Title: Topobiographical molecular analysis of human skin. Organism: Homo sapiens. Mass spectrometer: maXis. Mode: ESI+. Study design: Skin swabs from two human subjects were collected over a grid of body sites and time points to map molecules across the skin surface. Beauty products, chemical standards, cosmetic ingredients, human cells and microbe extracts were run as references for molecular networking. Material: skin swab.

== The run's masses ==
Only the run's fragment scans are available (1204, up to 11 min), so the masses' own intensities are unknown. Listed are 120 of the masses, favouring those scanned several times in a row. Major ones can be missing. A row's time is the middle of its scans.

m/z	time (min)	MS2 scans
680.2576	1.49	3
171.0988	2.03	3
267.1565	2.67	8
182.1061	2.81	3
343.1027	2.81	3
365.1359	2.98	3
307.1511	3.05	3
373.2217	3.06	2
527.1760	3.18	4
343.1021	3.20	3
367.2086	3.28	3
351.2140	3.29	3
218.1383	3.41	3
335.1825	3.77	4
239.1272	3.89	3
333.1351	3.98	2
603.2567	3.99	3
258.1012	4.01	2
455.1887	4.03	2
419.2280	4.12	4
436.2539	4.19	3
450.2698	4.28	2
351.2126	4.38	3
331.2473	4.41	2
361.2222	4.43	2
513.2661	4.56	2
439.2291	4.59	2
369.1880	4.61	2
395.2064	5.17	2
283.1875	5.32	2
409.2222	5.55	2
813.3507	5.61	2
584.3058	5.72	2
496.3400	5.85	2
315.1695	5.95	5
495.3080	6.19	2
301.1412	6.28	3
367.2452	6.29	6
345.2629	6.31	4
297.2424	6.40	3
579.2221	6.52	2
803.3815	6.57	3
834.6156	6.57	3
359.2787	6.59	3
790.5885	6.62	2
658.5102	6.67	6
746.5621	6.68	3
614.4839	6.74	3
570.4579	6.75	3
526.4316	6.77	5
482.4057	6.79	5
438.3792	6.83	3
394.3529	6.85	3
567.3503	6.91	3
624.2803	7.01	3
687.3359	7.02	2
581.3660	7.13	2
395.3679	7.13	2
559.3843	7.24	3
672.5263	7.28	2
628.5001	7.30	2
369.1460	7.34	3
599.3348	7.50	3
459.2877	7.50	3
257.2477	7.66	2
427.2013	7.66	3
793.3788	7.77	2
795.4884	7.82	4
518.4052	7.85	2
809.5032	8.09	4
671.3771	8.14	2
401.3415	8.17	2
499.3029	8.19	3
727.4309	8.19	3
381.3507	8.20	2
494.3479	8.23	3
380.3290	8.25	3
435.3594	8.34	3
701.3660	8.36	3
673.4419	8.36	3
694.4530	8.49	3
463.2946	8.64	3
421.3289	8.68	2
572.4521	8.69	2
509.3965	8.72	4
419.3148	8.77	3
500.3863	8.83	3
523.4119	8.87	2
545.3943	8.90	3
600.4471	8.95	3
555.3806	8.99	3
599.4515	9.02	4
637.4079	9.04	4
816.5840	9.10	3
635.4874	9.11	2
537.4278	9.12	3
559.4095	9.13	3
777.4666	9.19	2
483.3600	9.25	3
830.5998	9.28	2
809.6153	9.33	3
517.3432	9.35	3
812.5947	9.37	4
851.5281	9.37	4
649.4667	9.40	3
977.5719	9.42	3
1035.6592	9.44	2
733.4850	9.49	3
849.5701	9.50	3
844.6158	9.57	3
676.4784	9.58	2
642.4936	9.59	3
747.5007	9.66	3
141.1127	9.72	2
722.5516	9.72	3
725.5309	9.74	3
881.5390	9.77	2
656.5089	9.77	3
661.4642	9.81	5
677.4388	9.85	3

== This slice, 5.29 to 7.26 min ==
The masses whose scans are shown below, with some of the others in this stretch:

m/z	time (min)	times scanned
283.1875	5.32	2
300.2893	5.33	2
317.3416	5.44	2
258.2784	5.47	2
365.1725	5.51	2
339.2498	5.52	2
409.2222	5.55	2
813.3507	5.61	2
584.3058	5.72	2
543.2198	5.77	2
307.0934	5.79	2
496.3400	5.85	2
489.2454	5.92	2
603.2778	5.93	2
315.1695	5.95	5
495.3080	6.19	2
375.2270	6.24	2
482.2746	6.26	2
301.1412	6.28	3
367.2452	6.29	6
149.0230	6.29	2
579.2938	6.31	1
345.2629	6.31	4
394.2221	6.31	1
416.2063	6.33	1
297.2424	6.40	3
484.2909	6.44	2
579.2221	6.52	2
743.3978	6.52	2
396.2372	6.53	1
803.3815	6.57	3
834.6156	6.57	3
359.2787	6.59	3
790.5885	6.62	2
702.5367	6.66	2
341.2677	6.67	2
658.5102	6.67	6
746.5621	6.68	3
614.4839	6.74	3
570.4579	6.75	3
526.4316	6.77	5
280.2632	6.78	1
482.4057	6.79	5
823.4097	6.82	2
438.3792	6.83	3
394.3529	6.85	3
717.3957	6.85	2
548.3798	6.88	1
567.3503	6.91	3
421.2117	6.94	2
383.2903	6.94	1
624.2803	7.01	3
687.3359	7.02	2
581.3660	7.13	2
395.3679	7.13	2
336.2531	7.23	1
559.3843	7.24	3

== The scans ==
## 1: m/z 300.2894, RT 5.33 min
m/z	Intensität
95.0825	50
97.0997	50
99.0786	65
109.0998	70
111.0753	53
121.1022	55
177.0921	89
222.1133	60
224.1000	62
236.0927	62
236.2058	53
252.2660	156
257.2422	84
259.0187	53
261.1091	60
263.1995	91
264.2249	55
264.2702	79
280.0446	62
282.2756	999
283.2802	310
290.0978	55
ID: The ion is C18H38NO2+. (p = 0.99).
Peaks: 282.2756 = C18H36NO+ (loss of H2O) | 264.2702 = C18H34N+ (loss of 2 H2O) | 252.2660 = C17H34N+ (loss of CH4O2) | 121.1022 = C9H13+ | 109.0998 = C8H13+ | 99.0786 = C6H11O+ | 97.0997 = C7H13+

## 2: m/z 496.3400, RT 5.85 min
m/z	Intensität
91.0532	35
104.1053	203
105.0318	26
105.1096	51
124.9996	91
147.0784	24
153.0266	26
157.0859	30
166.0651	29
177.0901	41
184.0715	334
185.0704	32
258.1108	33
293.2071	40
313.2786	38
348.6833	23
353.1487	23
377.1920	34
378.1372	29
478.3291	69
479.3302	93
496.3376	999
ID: The ion is C24H51NO7P+. (p = 1.00). Class: Glycerophospholipids.
Peaks: 496.3376 = precursor | 478.3291 = C24H49NO6P+ (loss of H2O) | 184.0715 = C5H15NO4P+ | 177.0901 = C11H13O2+ | 166.0651 = C12H8N+ | 157.0859 = C8H13O3+ | 147.0784 = C10H11O+ | 124.9996 = C2H6O4P+ | 105.0318 = C7H5O+ | 104.1053 = C5H14NO+ | 91.0532 = C7H7+

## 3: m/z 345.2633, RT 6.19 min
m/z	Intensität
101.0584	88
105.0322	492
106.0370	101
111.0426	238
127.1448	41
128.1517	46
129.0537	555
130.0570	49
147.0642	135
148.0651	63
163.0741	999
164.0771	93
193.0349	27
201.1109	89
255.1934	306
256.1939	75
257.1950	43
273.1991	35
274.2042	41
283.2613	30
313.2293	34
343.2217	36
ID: Ion C19H37O5+, likely [M+H]+ of C19H36O5; structure open. (p = 0.96).
Peaks: 255.1934 = C15H27O3+ (loss of C4H10O2) | 201.1109 = C10H17O4+ | 163.0741 = C10H11O2+ | 147.0642 = C6H11O4+ | 129.0537 = C6H9O3+ | 111.0426 = C6H7O2+ | 105.0322 = C7H5O+ | 101.0584 = C5H9O2+

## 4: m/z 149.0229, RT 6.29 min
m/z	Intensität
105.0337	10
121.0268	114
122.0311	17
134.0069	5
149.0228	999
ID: The ion is C8H5O3+. (p = 0.99).
Peaks: 149.0228 = precursor | 121.0268 = C7H5O2+ (loss of CO) | 105.0337 = C7H5O+ (loss of CO2)

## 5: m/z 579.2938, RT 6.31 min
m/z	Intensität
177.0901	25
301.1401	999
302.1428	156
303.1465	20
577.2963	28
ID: The ion is C32H44NaO8+. (p = 0.91)

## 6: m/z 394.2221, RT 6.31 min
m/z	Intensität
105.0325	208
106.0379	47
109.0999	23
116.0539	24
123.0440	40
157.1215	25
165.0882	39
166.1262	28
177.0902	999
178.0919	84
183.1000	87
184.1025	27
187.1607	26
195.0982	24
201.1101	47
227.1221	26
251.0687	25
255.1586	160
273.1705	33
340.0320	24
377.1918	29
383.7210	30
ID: Ion C21H32NO6+, likely [M+NH4]+ of C21H28O6; structure open. (p = 0.91).
Peaks: 255.1586 = C14H23O4+ | 201.1101 = C10H17O4+ | 183.1000 = C10H15O3+ | 177.0902 = C11H13O2+ | 105.0325 = C7H5O+

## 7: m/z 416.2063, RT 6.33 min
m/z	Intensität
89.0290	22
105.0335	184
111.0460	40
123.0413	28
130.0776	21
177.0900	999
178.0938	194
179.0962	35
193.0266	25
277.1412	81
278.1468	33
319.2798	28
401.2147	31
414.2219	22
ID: The ion is C21H31NNaO6+. This ion alone may not settle the call. (p = 0.93).
Peaks: 177.0900 = C11H13O2+ | 105.0335 = C7H5O+

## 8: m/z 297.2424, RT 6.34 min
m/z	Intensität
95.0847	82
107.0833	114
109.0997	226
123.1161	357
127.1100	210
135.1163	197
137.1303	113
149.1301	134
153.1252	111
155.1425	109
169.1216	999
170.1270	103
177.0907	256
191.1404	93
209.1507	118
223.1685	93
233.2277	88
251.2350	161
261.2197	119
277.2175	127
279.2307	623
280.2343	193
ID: The ion is C18H33O3+. (p = 1.00).
Peaks: 279.2307 = C18H31O2+ (loss of H2O) | 261.2197 = C18H29O+ (loss of 2 H2O) | 251.2350 = C17H31O+ (loss of CH2O2) | 233.2277 = C17H29+ (loss of CH2O2 + H2O) | 223.1685 = C14H23O2+ (loss of C4H10O) | 209.1507 = C13H21O2+ (loss of C5H12O) | 169.1216 = C10H17O2+ | 155.1425 = C10H19O+ | 153.1252 = C10H17O+ | 149.1301 = C11H17+ | 137.1303 = C10H17+ | 135.1163 = C10H15+ | 127.1100 = C8H15O+ | 123.1161 = C9H15+ | 109.0997 = C8H13+ | 107.0833 = C8H11+ | 95.0847 = C7H11+

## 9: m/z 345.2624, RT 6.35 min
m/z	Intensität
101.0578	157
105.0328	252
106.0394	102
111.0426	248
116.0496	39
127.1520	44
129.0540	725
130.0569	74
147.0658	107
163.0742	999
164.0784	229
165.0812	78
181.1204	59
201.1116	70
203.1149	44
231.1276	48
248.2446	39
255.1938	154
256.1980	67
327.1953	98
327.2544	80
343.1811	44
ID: Ion C19H37O5+, likely [M+H]+ of C19H36O5; structure open. (p = 0.96).
Peaks: 327.2544 = C19H35O4+ (loss of H2O) | 255.1938 = C15H27O3+ (loss of C4H10O2) | 201.1116 = C10H17O4+ | 181.1204 = C11H17O2+ | 163.0742 = C10H11O2+ | 147.0658 = C6H11O4+ | 129.0540 = C6H9O3+ | 111.0426 = C6H7O2+ | 105.0328 = C7H5O+ | 101.0578 = C5H9O2+

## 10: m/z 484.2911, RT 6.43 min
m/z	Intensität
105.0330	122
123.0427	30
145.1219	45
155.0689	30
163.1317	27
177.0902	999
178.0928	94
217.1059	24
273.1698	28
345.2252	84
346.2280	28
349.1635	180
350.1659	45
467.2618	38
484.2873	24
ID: Ion C25H42NO8+, likely [M+NH4]+ of C25H38O8; structure open. (p = 0.96). Class: Benzene and substituted derivatives.
Peaks: 484.2873 = precursor | 345.2252 = C18H33O6+ | 177.0902 = C11H13O2+ | 145.1219 = C8H17O2+ | 105.0330 = C7H5O+

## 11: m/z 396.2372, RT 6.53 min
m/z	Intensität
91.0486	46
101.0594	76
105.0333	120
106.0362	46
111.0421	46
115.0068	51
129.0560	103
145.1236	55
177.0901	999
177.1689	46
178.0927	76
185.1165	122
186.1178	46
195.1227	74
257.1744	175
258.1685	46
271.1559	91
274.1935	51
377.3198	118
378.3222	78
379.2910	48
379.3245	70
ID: Tentative composition C21H34NO6+. (p = 0.57).
Peaks: 258.1685 = C13H24NO4+ | 257.1744 = C14H25O4+ | 195.1227 = C8H19O5+ | 185.1165 = C10H17O3+ | 177.0901 = C11H13O2+ | 111.0421 = C6H7O2+ | 105.0333 = C7H5O+ | 101.0594 = C5H9O2+

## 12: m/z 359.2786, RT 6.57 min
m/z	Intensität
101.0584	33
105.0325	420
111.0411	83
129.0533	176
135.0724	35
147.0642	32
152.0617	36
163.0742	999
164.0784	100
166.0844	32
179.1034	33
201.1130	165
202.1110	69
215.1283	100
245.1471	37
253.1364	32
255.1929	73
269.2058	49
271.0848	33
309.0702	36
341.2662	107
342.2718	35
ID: Ion C20H39O5+, likely [M+H]+ of C20H38O5; structure open. (p = 0.92).
Peaks: 341.2662 = C20H37O4+ (loss of H2O) | 255.1929 = C15H27O3+ | 215.1283 = C11H19O4+ | 201.1130 = C10H17O4+ | 163.0742 = C10H11O2+ | 129.0533 = C6H9O3+ | 105.0325 = C7H5O+

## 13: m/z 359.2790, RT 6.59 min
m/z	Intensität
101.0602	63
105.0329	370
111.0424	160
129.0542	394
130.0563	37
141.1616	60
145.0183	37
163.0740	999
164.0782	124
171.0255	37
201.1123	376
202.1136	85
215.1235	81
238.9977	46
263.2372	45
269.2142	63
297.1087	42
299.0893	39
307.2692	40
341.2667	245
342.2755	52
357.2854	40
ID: Ion C20H39O5+, likely [M+H]+ of C20H38O5; structure open. (p = 0.93).
Peaks: 341.2667 = C20H37O4+ (loss of H2O) | 263.2372 = C18H31O+ | 201.1123 = C10H17O4+ | 163.0740 = C10H11O2+ | 141.1616 = C10H21+ | 129.0542 = C6H9O3+ | 111.0424 = C6H7O2+ | 105.0329 = C7H5O+ | 101.0602 = C5H9O2+

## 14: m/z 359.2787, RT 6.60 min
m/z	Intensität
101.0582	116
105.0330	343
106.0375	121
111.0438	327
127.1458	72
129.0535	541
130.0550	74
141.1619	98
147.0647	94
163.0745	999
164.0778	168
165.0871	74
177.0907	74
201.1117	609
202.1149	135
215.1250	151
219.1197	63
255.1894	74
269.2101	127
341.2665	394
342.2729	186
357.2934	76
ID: Ion C20H39O5+, likely [M+H]+ of C20H38O5; structure open. (p = 0.93).
Peaks: 341.2665 = C20H37O4+ (loss of H2O) | 269.2101 = C16H29O3+ (loss of C4H10O2) | 219.1197 = C10H19O5+ | 215.1250 = C11H19O4+ | 201.1117 = C10H17O4+ | 177.0907 = C11H13O2+ | 163.0745 = C10H11O2+ | 147.0647 = C6H11O4+ | 141.1619 = C10H21+ | 129.0535 = C6H9O3+ | 127.1458 = C9H19+ | 111.0438 = C6H7O2+ | 105.0330 = C7H5O+ | 101.0582 = C5H9O2+

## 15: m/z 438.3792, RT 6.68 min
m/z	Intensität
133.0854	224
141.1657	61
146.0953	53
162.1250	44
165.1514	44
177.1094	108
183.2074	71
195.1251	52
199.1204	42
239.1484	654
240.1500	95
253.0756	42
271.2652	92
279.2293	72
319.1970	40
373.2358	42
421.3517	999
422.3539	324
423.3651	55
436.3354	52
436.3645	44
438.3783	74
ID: Ion C23H52NO6+, likely [M+NH4]+ of C23H48O6; structure open. (p = 0.92).
Ranked candidates for C23H48O6 [M+NH4]+: 2-[2-[2-[2-(2-tridecoxyethoxy)ethoxy]ethoxy]ethoxy]ethanol, CCCCCCCCCCCCCOCCOCCOCCOCCOCCO, p=0.37 | CCCCCCCCCCC(C)COCCOCCOCCOCCOCCO (in silico), p=0.03 | not listed, p=0.60
Peaks: 438.3783 = precursor | 421.3517 = C23H49O6+ (loss of NH3) | 239.1484 = C10H23O6+ | 162.1250 = C11H16N+

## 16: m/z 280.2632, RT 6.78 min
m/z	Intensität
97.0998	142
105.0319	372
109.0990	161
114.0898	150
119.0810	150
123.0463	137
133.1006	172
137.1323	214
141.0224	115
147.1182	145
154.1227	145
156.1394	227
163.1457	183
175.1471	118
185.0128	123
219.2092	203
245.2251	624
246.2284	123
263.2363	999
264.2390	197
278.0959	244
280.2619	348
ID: A weak lead: FA 18:2 amide, C18H33NO, [M+H]+. (p = 0.56).
Peaks: 280.2619 = precursor | 263.2363 = C18H31O+ (loss of NH3) | 245.2251 = C18H29+ (loss of H2O + NH3) | 219.2092 = C16H27+ (loss of C2H7NO) | 163.1457 = C12H19+ | 154.1227 = C9H16NO+ | 137.1323 = C10H17+ | 133.1006 = C10H13+ | 114.0898 = C6H12NO+ | 109.0990 = C8H13+ | 97.0998 = C7H13+

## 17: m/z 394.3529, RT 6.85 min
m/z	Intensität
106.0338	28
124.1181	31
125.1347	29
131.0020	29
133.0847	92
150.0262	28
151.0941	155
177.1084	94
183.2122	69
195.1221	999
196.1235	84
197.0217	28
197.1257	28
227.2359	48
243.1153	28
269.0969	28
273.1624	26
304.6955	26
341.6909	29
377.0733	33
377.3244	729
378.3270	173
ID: Ion C21H48NO5+, likely [M+NH4]+ of C21H44O5; structure open. (p = 0.93).
Ranked candidates for C21H44O5 [M+NH4]+: 2-[2-[2-(2-tridecoxyethoxy)ethoxy]ethoxy]ethanol, CCCCCCCCCCCCCOCCOCCOCCOCCO, p=0.24 | 2-[2-[2-[2-(11-methyldodecoxy)ethoxy]ethoxy]ethoxy]ethanol, CC(C)CCCCCCCCCCOCCOCCOCCOCCO, p=0.10 | CCCCCCCCCC(C)CCOCCOCCOCCOCCO (in silico), p=0.03 | not listed, p=0.63
Peaks: 377.3244 = C21H45O5+ (loss of NH3) | 195.1221 = C8H19O5+ | 151.0941 = C6H15O4+

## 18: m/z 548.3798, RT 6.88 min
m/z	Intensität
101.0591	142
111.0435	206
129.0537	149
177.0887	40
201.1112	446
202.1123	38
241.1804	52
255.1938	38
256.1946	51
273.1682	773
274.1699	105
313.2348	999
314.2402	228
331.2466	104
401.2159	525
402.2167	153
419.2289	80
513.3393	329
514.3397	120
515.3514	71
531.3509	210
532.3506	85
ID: Ion C28H54NO9+, likely [M+NH4]+ of C28H50O9; structure open. (p = 0.98).
Peaks: 532.3506 = C27H50NO9+ (loss of CH4) | 531.3509 = C28H51O9+ (loss of NH3) | 513.3393 = C28H49O8+ (loss of H2O + NH3) | 419.2289 = C20H35O9+ | 331.2466 = C18H35O5+ | 313.2348 = C18H33O4+ | 273.1682 = C14H25O5+ | 241.1804 = C14H25O3+ | 201.1112 = C10H17O4+ | 177.0887 = C11H13O2+ | 129.0537 = C6H9O3+ | 111.0435 = C6H7O2+ | 101.0591 = C5H9O2+

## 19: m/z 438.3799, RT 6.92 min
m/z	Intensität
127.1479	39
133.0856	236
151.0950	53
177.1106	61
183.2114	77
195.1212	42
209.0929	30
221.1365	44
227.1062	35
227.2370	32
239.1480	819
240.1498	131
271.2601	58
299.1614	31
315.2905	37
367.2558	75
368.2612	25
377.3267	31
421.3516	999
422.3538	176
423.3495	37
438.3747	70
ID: Ion C23H52NO6+, likely [M+NH4]+ of C23H48O6; structure open. (p = 0.94). Class: Organooxygen compounds.
Ranked candidates for C23H48O6 [M+NH4]+: 2-[2-[2-[2-(2-tridecoxyethoxy)ethoxy]ethoxy]ethoxy]ethanol, CCCCCCCCCCCCCOCCOCCOCCOCCOCCO, p=0.37 | CCCCCCCCCCC(C)COCCOCCOCCOCCOCCO (in silico), p=0.03 | not listed, p=0.60
Peaks: 438.3747 = precursor | 421.3516 = C23H49O6+ (loss of NH3) | 239.1480 = C10H23O6+ | 195.1212 = C8H19O5+ | 183.2114 = C13H27+ | 151.0950 = C6H15O4+

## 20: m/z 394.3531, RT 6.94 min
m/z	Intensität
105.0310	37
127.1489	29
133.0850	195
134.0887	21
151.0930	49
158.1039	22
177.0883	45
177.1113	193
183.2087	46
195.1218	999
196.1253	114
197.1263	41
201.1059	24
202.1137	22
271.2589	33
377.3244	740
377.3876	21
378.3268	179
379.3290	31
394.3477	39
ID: Ion C21H48NO5+, likely [M+NH4]+ of C21H44O5; structure open. (p = 0.90).
Ranked candidates for C21H44O5 [M+NH4]+: 2-[2-[2-(2-tridecoxyethoxy)ethoxy]ethoxy]ethanol, CCCCCCCCCCCCCOCCOCCOCCOCCO, p=0.25 | 2-[2-[2-[2-(11-methyldodecoxy)ethoxy]ethoxy]ethoxy]ethanol, CC(C)CCCCCCCCCCOCCOCCOCCOCCO, p=0.03 | not listed, p=0.72
Peaks: 394.3477 = precursor | 377.3244 = C21H45O5+ (loss of NH3) | 195.1218 = C8H19O5+ | 183.2087 = C13H27+

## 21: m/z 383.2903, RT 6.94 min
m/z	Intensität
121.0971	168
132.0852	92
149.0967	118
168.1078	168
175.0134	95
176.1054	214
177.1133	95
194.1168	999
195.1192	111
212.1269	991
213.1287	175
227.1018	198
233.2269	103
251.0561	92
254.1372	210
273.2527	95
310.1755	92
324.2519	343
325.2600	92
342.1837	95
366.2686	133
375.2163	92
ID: Tentative composition C21H39N2O4+. (p = 0.83).
Peaks: 324.2519 = C19H34NO3+ (loss of C2H5NO) | 273.2527 = C15H33N2O2+ | 254.1372 = C13H20NO4+ | 233.2269 = C17H29+ | 227.1018 = C10H15N2O4+ | 212.1269 = C11H18NO3+ | 194.1168 = C11H16NO2+ | 176.1054 = C11H14NO+ | 149.0967 = C10H13O+ | 121.0971 = C4H13N2O2+

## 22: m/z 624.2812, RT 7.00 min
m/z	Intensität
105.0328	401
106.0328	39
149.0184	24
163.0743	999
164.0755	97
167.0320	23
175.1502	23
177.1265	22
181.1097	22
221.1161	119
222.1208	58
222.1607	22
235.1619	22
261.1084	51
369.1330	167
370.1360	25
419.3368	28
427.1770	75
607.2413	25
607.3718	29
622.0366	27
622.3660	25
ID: Ion C34H42NO10+, likely [M+NH4]+ of C34H38O10; structure open. (p = 0.94).
Peaks: 369.1330 = C21H21O6+ | 261.1084 = C15H17O4+ | 221.1161 = C13H17O3+ | 163.0743 = C10H11O2+ | 105.0328 = C7H5O+

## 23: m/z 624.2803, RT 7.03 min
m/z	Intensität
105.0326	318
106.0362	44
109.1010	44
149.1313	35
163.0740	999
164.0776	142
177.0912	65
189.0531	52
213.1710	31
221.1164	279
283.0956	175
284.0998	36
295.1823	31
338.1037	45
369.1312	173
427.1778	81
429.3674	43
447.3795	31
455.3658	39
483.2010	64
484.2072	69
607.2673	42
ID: Ion C34H42NO10+, likely [M+NH4]+ of C34H38O10; structure open. (p = 0.92).
Peaks: 483.2010 = C27H31O8+ | 369.1312 = C21H21O6+ | 283.0956 = C17H15O4+ | 221.1164 = C13H17O3+ | 189.0531 = C11H9O3+ | 177.0912 = C11H13O2+ | 163.0740 = C10H11O2+ | 109.1010 = C8H13+ | 105.0326 = C7H5O+

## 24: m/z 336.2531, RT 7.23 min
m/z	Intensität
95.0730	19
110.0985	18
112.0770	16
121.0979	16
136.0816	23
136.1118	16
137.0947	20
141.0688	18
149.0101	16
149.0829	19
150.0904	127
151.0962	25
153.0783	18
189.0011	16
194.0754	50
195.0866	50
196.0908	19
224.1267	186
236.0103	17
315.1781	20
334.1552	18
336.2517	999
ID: The ion is C20H34NO3+. (p = 0.92).
Peaks: 336.2517 = precursor | 224.1267 = C12H18NO3+ | 150.0904 = C9H12NO+ | 141.0688 = C11H9+ | 137.0947 = C9H13O+ | 136.1118 = C9H14N+

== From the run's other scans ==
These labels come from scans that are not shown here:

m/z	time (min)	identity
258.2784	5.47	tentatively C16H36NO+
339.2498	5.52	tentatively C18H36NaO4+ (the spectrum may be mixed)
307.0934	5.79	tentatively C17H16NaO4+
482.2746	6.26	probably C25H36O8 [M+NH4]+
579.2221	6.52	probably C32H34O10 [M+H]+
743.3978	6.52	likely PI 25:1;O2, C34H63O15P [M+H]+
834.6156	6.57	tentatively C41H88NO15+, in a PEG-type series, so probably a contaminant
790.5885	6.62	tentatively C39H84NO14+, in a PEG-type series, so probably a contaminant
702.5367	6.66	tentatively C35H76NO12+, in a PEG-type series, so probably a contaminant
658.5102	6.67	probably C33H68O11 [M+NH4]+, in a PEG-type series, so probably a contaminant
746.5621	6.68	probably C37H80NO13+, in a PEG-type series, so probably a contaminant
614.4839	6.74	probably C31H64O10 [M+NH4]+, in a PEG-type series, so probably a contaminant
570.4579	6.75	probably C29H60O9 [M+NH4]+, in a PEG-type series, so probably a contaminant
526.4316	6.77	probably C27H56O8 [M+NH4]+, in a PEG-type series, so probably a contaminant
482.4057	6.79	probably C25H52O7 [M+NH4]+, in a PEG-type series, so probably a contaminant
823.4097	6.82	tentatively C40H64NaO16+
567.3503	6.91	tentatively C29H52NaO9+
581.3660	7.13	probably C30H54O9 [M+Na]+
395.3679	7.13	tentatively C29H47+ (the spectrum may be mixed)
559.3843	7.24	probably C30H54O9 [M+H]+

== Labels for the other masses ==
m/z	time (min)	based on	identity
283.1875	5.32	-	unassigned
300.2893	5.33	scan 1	C18H38NO2+
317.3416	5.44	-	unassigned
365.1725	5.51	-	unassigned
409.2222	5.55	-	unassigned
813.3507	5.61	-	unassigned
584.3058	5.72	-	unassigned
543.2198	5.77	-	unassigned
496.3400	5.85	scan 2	C24H51NO7P+
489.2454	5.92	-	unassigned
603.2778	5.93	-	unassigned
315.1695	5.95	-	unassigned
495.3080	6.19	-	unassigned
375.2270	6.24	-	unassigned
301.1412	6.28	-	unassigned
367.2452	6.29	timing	probably [M+Na]+ of the molecule that gives 345.2629 (C19H36O5)
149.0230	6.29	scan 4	C8H5O3+
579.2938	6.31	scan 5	C32H44NaO8+
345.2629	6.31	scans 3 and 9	probably C19H36O5 [M+H]+
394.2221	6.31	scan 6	probably C21H28O6 [M+NH4]+
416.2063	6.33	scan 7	probably C21H31NNaO6+
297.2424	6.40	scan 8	C18H33O3+
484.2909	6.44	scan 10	probably C25H38O8 [M+NH4]+
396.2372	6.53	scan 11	tentatively C21H34NO6+
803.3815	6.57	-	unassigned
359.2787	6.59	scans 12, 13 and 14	probably C20H38O5 [M+H]+
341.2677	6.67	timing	probably [M+H-H2O]+ of the molecule that gives 359.2787 (C20H38O5)
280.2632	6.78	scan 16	tentatively FA 18:2 amide, C18H33NO [M+H]+
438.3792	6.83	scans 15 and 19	probably C23H48O6 [M+NH4]+, in a PEG-type series, so probably a contaminant
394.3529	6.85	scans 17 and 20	probably C21H44O5 [M+NH4]+, in a PEG-type series, so probably a contaminant
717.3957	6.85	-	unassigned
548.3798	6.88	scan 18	probably C28H50O9 [M+NH4]+
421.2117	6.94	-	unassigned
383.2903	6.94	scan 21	tentatively C21H39N2O4+
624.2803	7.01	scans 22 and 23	probably C34H38O10 [M+NH4]+
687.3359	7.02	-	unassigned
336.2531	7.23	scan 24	C20H34NO3+

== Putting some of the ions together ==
- At 6.31 min, 2 masses probably come from one molecule, C19H36O5: 345.2629 [M+H]+ and 367.2452 [M+Na]+.
- At 6.59 min, 2 masses probably come from one molecule, C20H38O5: 359.2787 [M+H]+ and 341.2677 [M+H-H2O]+.